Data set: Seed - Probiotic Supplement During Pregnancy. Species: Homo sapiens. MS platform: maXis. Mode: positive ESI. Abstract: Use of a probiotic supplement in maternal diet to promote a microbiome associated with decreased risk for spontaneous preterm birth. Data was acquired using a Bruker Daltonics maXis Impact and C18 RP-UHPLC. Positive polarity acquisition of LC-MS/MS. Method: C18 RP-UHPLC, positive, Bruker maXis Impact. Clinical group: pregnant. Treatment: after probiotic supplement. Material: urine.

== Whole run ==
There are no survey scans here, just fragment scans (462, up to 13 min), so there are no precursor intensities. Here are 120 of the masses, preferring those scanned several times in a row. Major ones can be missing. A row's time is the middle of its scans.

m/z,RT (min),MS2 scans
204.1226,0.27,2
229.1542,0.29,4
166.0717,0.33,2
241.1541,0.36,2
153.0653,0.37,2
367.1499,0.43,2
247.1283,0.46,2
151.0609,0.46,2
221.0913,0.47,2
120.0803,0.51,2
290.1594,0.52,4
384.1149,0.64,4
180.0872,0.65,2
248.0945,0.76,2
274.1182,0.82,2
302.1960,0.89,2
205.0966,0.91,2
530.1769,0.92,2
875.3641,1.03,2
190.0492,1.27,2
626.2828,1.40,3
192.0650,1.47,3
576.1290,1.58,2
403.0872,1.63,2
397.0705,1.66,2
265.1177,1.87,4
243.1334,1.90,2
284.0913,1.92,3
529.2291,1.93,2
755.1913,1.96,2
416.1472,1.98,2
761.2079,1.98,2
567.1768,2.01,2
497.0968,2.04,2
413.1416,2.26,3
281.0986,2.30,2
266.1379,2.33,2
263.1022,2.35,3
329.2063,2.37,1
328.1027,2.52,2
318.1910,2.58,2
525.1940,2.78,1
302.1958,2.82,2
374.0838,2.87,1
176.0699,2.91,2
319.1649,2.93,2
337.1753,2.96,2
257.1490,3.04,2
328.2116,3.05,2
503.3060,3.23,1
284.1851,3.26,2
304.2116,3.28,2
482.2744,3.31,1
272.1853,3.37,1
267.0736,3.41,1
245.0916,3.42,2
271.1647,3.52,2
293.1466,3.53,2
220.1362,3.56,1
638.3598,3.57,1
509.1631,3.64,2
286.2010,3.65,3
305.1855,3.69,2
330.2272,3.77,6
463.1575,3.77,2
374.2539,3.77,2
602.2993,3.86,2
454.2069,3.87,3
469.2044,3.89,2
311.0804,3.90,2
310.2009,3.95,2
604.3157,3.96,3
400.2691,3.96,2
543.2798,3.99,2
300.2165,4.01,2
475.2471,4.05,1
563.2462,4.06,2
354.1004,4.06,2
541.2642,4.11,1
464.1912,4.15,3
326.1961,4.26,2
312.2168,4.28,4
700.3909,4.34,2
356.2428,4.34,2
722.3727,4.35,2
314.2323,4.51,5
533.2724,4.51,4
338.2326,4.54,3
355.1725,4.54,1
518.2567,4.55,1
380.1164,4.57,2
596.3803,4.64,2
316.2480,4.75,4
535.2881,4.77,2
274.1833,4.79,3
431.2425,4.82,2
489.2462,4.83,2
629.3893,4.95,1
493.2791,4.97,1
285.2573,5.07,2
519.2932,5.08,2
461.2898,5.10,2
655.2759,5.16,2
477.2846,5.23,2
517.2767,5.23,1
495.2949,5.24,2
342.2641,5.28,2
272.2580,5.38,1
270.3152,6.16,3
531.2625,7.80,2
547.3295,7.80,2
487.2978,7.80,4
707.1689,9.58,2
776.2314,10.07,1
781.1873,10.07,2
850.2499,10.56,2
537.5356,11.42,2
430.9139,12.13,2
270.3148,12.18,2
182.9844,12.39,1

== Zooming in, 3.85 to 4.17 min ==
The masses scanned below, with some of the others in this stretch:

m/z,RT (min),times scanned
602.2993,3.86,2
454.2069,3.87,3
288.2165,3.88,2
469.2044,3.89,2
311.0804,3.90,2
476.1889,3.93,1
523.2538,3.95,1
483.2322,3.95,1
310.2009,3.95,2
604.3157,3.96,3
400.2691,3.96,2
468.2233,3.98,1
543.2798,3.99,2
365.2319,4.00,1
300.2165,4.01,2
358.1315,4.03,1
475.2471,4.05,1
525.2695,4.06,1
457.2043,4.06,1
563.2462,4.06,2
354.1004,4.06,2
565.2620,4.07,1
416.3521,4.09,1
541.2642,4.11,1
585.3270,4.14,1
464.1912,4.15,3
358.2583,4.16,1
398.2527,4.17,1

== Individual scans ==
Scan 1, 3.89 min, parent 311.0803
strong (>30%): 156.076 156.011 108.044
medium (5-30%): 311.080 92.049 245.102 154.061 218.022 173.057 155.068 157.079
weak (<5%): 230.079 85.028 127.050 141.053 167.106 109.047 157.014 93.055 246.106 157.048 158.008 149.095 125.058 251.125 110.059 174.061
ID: [M+H]+ of C12H14N4O4S, probably Sulfadimethoxine, COc1cc(NS(=O)(=O)c2ccc(N)cc2)nc(OC)n1. (p = 0.79).
Chance of each structure for C12H14N4O4S [M+H]+: Sulfadimethoxine, COc1cc(NS(=O)(=O)c2ccc(N)cc2)nc(OC)n1: 0.79; sulphamoprine, COc1cc(OC)nc(NS(=O)(=O)c2ccc(N)cc2)n1: 0.09; Sulfadoxine, COc1ncnc(NS(=O)(=O)c2ccc(N)cc2)c1OC: 0.05; other: 0.07
Peaks: 311.080 = C12H15N4O4S+ (precursor); 245.102 = C12H13N4O2+; 218.022 = C6H8N3O4S+; 156.076 = C6H10N3O2+; 156.011 = C6H6NO2S+; 154.061 = C6H8N3O2+; 108.044 = C6H6NO+; 92.049 = C6H6N+; 85.028 = C4H5O2+

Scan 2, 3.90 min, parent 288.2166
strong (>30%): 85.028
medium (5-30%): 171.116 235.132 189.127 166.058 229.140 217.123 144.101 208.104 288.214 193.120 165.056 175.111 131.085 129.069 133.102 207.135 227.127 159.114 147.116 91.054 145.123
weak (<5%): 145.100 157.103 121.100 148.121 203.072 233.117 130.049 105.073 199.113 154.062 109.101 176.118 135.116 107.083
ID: Ion formula C15H30NO4+; adduct and structure open. (p = 0.98).
Peaks: 288.214 = C15H30NO4+ (precursor); 193.120 = C12H17O2+; 189.127 = C13H17O+; 175.111 = C12H15O+; 171.116 = C13H15+; 147.116 = C11H15+; 145.100 = C11H13+; 144.101 = C7H14NO2+; 133.102 = C10H13+; 131.085 = C10H11+; 129.069 = C10H9+; 121.100 = C9H13+; 91.054 = C7H7+; 85.028 = C4H5O2+

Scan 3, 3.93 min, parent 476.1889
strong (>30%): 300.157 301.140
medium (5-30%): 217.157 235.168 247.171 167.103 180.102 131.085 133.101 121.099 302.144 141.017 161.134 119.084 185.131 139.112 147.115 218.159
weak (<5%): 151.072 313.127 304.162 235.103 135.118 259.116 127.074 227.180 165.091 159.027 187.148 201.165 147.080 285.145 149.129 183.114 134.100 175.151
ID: C22H31NNaO9+; most likely C22H31NO9 as [M+Na]+. No structure assigned. This ion alone may not settle the call. (p = 0.92).
Peaks: 313.127 = C15H21O7+; 235.168 = C15H23O2+; 227.180 = C17H23+; 185.131 = C14H17+; 180.102 = C10H14NO2+; 167.103 = C8H16NaO2+; 151.072 = C7H12NaO2+; 141.017 = C6H5O4+; 139.112 = C9H15O+; 133.101 = C10H13+; 131.085 = C10H11+; 119.084 = C9H11+

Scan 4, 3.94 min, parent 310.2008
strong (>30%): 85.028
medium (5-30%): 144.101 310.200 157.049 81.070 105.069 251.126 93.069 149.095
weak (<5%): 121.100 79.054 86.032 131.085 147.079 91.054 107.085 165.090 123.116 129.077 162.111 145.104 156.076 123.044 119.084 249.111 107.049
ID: Ion formula probably C15H29NNaO4+. This ion alone may not settle the call. (p = 0.80).
Peaks: 310.200 = C15H29NNaO4+ (precursor); 251.126 = C12H20NaO4+; 157.049 = C7H9O4+; 149.095 = C10H13O+; 147.079 = C10H11O+; 144.101 = C7H14NO2+; 131.085 = C10H11+; 121.100 = C9H13+; 105.069 = C8H9+; 93.069 = C7H9+; 85.028 = C4H5O2+; 81.070 = C6H9+; 79.054 = C6H7+

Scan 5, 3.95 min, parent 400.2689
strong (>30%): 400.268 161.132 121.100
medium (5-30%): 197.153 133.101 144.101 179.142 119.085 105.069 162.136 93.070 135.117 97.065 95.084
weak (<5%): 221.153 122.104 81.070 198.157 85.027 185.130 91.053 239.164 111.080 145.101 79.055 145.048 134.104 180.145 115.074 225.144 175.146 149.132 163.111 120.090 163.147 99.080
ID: A weak lead: CAR 14:2;O2, C21H37NO6, [M+H]+. (p = 0.58).
Peaks: 400.268 = C21H38NO6+ (precursor); 221.153 = C14H21O2+; 197.153 = C12H21O2+; 179.142 = C12H19O+; 161.132 = C12H17+; 144.101 = C7H14NO2+; 135.117 = C10H15+; 133.101 = C10H13+; 121.100 = C9H13+; 119.085 = C9H11+; 105.069 = C8H9+; 97.065 = C6H9O+; 95.084 = C7H11+; 93.070 = C7H9+

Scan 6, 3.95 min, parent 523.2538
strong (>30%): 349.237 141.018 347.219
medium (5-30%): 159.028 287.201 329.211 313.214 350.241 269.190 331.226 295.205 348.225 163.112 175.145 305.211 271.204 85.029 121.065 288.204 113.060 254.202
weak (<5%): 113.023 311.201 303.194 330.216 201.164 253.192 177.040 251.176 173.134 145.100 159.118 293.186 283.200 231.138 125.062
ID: Formula candidates: C27H39O10+, score 0.41. Mass differences fit C6H8O6 to 347.219. By mass alone: 85.029 C4H5O2+.

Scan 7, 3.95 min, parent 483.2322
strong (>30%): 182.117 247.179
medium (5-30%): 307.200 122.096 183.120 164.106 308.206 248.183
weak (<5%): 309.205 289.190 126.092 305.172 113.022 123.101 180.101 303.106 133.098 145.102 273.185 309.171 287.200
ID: Formula candidates: C23H35N2O9+, score 0.13. Mass differences fit C6H8O6 to 307.200. By mass alone: 122.096 C8H12N+.

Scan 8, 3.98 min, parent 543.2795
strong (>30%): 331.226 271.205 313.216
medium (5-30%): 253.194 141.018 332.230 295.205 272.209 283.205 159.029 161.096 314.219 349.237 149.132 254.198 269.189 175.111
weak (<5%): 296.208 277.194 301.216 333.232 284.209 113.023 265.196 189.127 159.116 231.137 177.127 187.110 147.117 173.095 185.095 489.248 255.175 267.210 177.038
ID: C27H43O11+; most likely C27H42O11 as [M+H]+. No structure assigned. (p = 0.93).
Chance of each structure for C27H42O11 [M+H]+: CC12CCC(OC3OC(C(=O)O)C(O)C(O)C3O)CC1CCC1C2C(=O)CC2(C)C1CCC2(O)C(O)CO: 0.23; Cortolone-3-glucuronide, CC12CC(OC3OC(C(=O)O)C(O)C(O)C3O)CCC1CCC1C2C(=O)CC2(C)C1CCC2(O)C(O)CO: 0.13; CC12CCC(O)CC1CCC1C2C(O)CC2(C)C1CCC2(O)C(=O)COC1OC(C(=O)O)C(O)C(O)C1O: 0.05; other: 0.59
Peaks: 349.237 = C21H33O4+; 331.226 = C21H31O3+; 313.216 = C21H29O2+; 295.205 = C21H27O+; 283.205 = C20H27O+; 271.205 = C19H27O+; 269.189 = C19H25O+; 253.194 = C19H25+; 175.111 = C12H15O+; 161.096 = C11H13O+; 159.029 = C6H7O5+; 149.132 = C11H17+; 141.018 = C6H5O4+

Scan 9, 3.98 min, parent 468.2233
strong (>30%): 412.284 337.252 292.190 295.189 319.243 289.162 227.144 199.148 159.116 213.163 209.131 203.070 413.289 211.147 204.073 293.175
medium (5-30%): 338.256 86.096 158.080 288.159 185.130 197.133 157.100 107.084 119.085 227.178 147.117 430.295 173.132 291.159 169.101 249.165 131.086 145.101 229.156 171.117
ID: C23H34NO9+; most likely C23H33NO9 as [M+H]+. No structure assigned. A better scan would help confirm this. (p = 0.78).
Chance of each structure for C23H33NO9 [M+H]+: COc1cc(CCCCC(=O)N2CCCCC2)ccc1OC1OC(C(=O)O)C(O)C(O)C1O (in silico): 0.15; other: 0.85
Peaks: 295.189 = C17H27O4+; 293.175 = C17H25O4+; 292.190 = C17H26NO3+; 291.159 = C17H23O4+; 289.162 = C14H25O6+; 288.159 = C17H22NO3+; 229.156 = C16H21O+; 227.178 = C17H23+; 213.163 = C16H21+; 211.147 = C16H19+; 209.131 = C16H17+; 203.070 = C12H11O3+; 199.148 = C15H19+; 197.133 = C15H17+; 173.132 = C13H17+; 171.117 = C13H15+; 169.101 = C13H13+; 159.116 = C12H15+; 158.080 = C7H12NO3+; 157.100 = C12H13+; 147.117 = C11H15+; 145.101 = C11H13+; 131.086 = C10H11+; 119.085 = C9H11+; 107.084 = C8H11+; 86.096 = C5H12N+

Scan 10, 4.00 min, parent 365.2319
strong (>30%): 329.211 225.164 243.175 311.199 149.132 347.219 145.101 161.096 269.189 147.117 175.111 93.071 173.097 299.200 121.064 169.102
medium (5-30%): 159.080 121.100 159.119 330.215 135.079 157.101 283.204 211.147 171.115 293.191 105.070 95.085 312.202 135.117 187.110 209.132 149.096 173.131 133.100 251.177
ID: Tentatively Tetrahydrocortisone, CC12CCC(O)CC1CCC1C2C(=O)CC2(C)C1CCC2(O)C(=O)CO or a related isomer (C21H32O5, [M+H]+). (p = 0.59). Likely class: Steroids and steroid derivatives.
Chance of each structure for C21H32O5 [M+H]+: Tetrahydrocortisone, CC12CCC(O)CC1CCC1C2C(=O)CC2(C)C1CCC2(O)C(=O)CO: 0.34; 3a,11b,21-Trihydroxy-20-oxo-5b-pregnan-18-al, CC12CCC(O)CC1CCC1C2C(O)CC2(C=O)C(C(=O)CO)CCC12: 0.13; CC12C(=O)CC(O)CC1CCC1C2CCC2(C)C1CCC2(O)C(=O)CO: 0.10; other: 0.43
Peaks: 347.219 = C21H31O4+; 329.211 = C21H29O3+; 311.199 = C21H27O2+; 299.200 = C20H27O2+; 293.191 = C21H25O+; 283.204 = C20H27O+; 269.189 = C19H25O+; 251.177 = C19H23+; 243.175 = C17H23O+; 187.110 = C13H15O+; 175.111 = C12H15O+; 173.131 = C13H17+; 173.097 = C12H13O+; 171.115 = C13H15+; 169.102 = C13H13+; 161.096 = C11H13O+; 159.080 = C11H11O+; 157.101 = C12H13+; 149.132 = C11H17+; 149.096 = C10H13O+; 147.117 = C11H15+; 145.101 = C11H13+; 135.117 = C10H15+; 135.079 = C9H11O+; 133.100 = C10H13+; 121.100 = C9H13+; 121.064 = C8H9O+; 105.070 = C8H9+; 95.085 = C7H11+; 93.071 = C7H9+

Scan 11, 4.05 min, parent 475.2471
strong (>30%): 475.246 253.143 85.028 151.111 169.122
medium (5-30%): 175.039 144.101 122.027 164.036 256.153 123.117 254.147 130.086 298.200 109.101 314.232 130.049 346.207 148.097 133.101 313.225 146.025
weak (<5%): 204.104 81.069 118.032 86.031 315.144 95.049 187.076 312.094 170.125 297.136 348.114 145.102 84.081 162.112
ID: C22H39N2O7S+; most likely C22H38N2O7S as [M+H]+. No structure assigned. (p = 0.81).
Chance of each structure for C22H38N2O7S [M+H]+: CCCCCC=CC(CC(=O)OC(CC(=O)[O-])C[N+](C)(C)C)SCC(NC(C)=O)C(=O)O (in silico): 0.17; other: 0.83
Peaks: 475.246 = C22H39N2O7S+ (precursor); 314.232 = C17H32NO4+; 313.225 = C20H29N2O+; 298.200 = C16H28NO4+; 256.153 = C13H22NO4+; 253.143 = C14H21O4+; 204.104 = C9H18NO2S+; 175.039 = C10H7O3+; 169.122 = C10H17O2+; 164.036 = C5H10NO3S+; 151.111 = C10H15O+; 148.097 = C6H14NO3+; 144.101 = C7H14NO2+; 133.101 = C10H13+; 130.086 = C6H12NO2+; 130.049 = C5H8NO3+; 123.117 = C9H15+; 122.027 = C3H8NO2S+; 118.032 = C4H8NOS+; 109.101 = C8H13+; 85.028 = C4H5O2+; 81.069 = C6H9+

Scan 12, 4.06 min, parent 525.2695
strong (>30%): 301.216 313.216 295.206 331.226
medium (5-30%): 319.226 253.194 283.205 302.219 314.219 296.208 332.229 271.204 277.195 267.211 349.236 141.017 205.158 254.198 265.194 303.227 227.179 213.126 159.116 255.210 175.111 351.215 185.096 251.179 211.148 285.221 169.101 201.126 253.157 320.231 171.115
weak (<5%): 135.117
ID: C27H41O10+; most likely C27H40O10 as [M+H]+. No structure assigned. (p = 0.79). Likely class: Steroids and steroid derivatives.
Chance of each structure for C27H40O10 [M+H]+: CC12CC(=O)C3C(CCC4CC(O)CCC43C)C1CCC2C(=O)COC1OC(C(=O)O)C(O)C(O)C1O: 0.08; CC12CC(=O)C3C(CCC4CC(OC5OC(C(=O)O)C(O)C(O)C5O)CCC43C)C1CCC2C(=O)CO: 0.07; CC12CCC(=O)CC1CCC1C2CCC2(C)C1CCC2(O)C(=O)COC1OC(C(=O)O)C(O)C(O)C1O (in silico): 0.03; other: 0.82
Peaks: 351.215 = C20H31O5+; 349.236 = C21H33O4+; 331.226 = C21H31O3+; 319.226 = C20H31O3+; 313.216 = C21H29O2+; 301.216 = C20H29O2+; 295.206 = C21H27O+; 285.221 = C20H29O+; 283.205 = C20H27O+; 277.195 = C21H25+; 271.204 = C19H27O+; 267.211 = C20H27+; 265.194 = C20H25+; 255.210 = C19H27+; 253.194 = C19H25+; 253.157 = C18H21O+; 251.179 = C19H23+; 227.179 = C17H23+; 213.126 = C15H17O+; 211.148 = C16H19+; 205.158 = C14H21O+; 201.126 = C14H17O+; 185.096 = C13H13O+; 175.111 = C12H15O+; 171.115 = C13H15+; 169.101 = C13H13+; 159.116 = C12H15+; 141.017 = C6H5O4+; 135.117 = C10H15+

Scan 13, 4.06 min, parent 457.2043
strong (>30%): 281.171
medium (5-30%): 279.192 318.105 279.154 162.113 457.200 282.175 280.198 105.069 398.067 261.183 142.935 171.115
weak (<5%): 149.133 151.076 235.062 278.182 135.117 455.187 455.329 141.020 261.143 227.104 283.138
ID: Ion formula probably C20H34NaO10+. This ion alone may not settle the call. (p = 0.75).
Peaks: 457.200 = C20H34NaO10+ (precursor); 281.171 = C14H26NaO4+; 279.154 = C14H24NaO4+; 105.069 = C8H9+

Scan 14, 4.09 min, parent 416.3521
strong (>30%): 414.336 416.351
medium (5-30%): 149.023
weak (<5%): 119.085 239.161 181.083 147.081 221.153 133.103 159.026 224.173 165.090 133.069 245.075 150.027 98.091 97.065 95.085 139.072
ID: Ion formula probably C27H46NO2+.

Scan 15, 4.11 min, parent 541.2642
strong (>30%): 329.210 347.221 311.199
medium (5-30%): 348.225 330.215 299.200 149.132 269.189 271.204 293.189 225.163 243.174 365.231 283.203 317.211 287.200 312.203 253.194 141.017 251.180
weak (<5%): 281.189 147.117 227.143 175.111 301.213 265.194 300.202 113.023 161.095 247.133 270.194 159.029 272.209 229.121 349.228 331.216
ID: Tentatively CC12CCC(OC3OC(C(=O)O)C(O)C(O)C3O)CC1CCC1C2C(=O)CC2(C)C1CCC2(O)C(=O)CO or a related isomer (C27H40O11, [M+H]+). (p = 0.52).
Chance of each structure for C27H40O11 [M+H]+: CC12CCC(OC3OC(C(=O)O)C(O)C(O)C3O)CC1CCC1C2C(=O)CC2(C)C1CCC2(O)C(=O)CO: 0.33; CC12CCC(O)CC1CCC1C2C(=O)CC2(C)C1CCC2(O)C(=O)COC1OC(C(=O)O)C(O)C(O)C1O: 0.23; other: 0.44
Peaks: 365.231 = C21H33O5+; 347.221 = C21H31O4+; 329.210 = C21H29O3+; 317.211 = C20H29O3+; 311.199 = C21H27O2+; 301.213 = C20H29O2+; 299.200 = C20H27O2+; 293.189 = C21H25O+; 287.200 = C19H27O2+; 283.203 = C20H27O+; 281.189 = C20H25O+; 271.204 = C19H27O+; 269.189 = C19H25O+; 265.194 = C20H25+; 253.194 = C19H25+; 251.180 = C19H23+; 243.174 = C17H23O+; 227.143 = C16H19O+; 225.163 = C17H21+; 175.111 = C12H15O+; 149.132 = C11H17+; 147.117 = C11H15+; 141.017 = C6H5O4+

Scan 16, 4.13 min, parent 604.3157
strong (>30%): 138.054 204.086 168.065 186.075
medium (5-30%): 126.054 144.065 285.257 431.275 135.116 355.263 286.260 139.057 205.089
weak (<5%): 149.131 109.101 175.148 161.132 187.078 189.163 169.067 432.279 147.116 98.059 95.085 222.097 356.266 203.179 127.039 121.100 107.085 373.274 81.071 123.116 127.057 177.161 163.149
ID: Formula candidates: C29H50NO10S+, score 0.15. By mass alone: 144.065 C6H10NO3+.

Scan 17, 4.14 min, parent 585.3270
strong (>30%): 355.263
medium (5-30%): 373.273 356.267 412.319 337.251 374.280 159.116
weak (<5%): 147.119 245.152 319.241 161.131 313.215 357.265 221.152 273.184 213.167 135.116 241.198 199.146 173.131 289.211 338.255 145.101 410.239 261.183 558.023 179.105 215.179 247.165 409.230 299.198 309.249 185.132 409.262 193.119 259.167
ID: Ion formula C30H49O11+; adduct and structure open. (p = 0.99). Likely class: Steroids and steroid derivatives.
Chance of each structure for C30H48O11 [M+H]+: hyocholate 6-O-(beta-glucuronate), CC(CCC(=O)O)C1CCC2C3C(O)C(OC4OC(C(=O)O)C(O)C(O)C4O)C4CC(O)CCC4(C)C3CCC12C: 0.08; CC(CCC(=O)O)C1CCC2C3C(OC4OC(C(=O)O)C(O)C(O)C4O)C(O)C4CC(O)CCC4(C)C3CCC12C: 0.06; other: 0.86
Peaks: 373.273 = C24H37O3+; 355.263 = C24H35O2+; 319.241 = C24H31+; 245.152 = C16H21O2+; 161.131 = C12H17+; 159.116 = C12H15+

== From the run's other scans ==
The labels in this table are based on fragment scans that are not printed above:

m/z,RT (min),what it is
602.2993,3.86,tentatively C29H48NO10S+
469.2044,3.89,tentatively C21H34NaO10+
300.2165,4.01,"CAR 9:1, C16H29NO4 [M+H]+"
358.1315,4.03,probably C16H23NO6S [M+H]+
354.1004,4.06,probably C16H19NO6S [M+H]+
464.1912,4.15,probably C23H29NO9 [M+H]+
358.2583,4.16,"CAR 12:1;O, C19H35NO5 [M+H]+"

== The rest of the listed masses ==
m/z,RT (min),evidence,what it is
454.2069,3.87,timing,probably [M+H]+ of the molecule that gives 476.1889 (C22H31NO9)
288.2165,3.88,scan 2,C15H30NO4+
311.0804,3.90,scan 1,"likely Sulfadimethoxine, C12H14N4O4S [M+H]+, often an added standard"
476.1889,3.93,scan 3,probably C22H31NO9 [M+Na]+
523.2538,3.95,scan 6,not assigned
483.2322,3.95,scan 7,not assigned
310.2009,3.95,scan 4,tentatively C15H29NNaO4+
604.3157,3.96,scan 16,not assigned
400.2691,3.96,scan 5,"tentatively CAR 14:2;O2, C21H37NO6 [M+H]+"
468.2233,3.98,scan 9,probably C23H33NO9 [M+H]+
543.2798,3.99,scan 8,probably C27H42O11 [M+H]+
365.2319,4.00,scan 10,"tentatively Tetrahydrocortisone or an isomer, C21H32O5 [M+H]+"
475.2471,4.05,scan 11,probably C22H38N2O7S [M+H]+
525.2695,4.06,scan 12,probably C27H40O10 [M+H]+
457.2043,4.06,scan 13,tentatively C20H34NaO10+
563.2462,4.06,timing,probably [M+Na]+ of the molecule that gives 541.2642 (C27H40O11)
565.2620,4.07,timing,probably [M+Na]+ of the molecule that gives 543.2798 (C27H42O11)
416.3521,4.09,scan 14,tentatively C27H46NO2+
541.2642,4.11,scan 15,"tentatively CC12CCC(OC3OC(C(=O)O)C(O)C(O)C3O)CC1CCC1C2C(=O)CC2(C)C1CCC2(O)C(=O)CO or an isomer, C27H40O11 [M+H]+"
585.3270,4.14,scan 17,C30H49O11+
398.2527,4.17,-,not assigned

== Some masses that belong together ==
- At 3.93 min, 2 masses probably come from one molecule, C22H31NO9: 476.1889 [M+Na]+ and 454.2069 [M+H]+.
- At 3.99 min, 2 masses probably come from one molecule, C27H42O11: 543.2798 [M+H]+ and 565.2620 [M+Na]+.
- At 4.11 min, 2 masses probably come from one molecule, tentatively CC12CCC(OC3OC(C(=O)O)C(O)C(O)C3O)CC1CCC1C2C(=O)CC2(C)C1CCC2(O)C(=O)CO or an isomer (C27H40O11): 541.2642 [M+H]+ and 563.2462 [M+Na]+.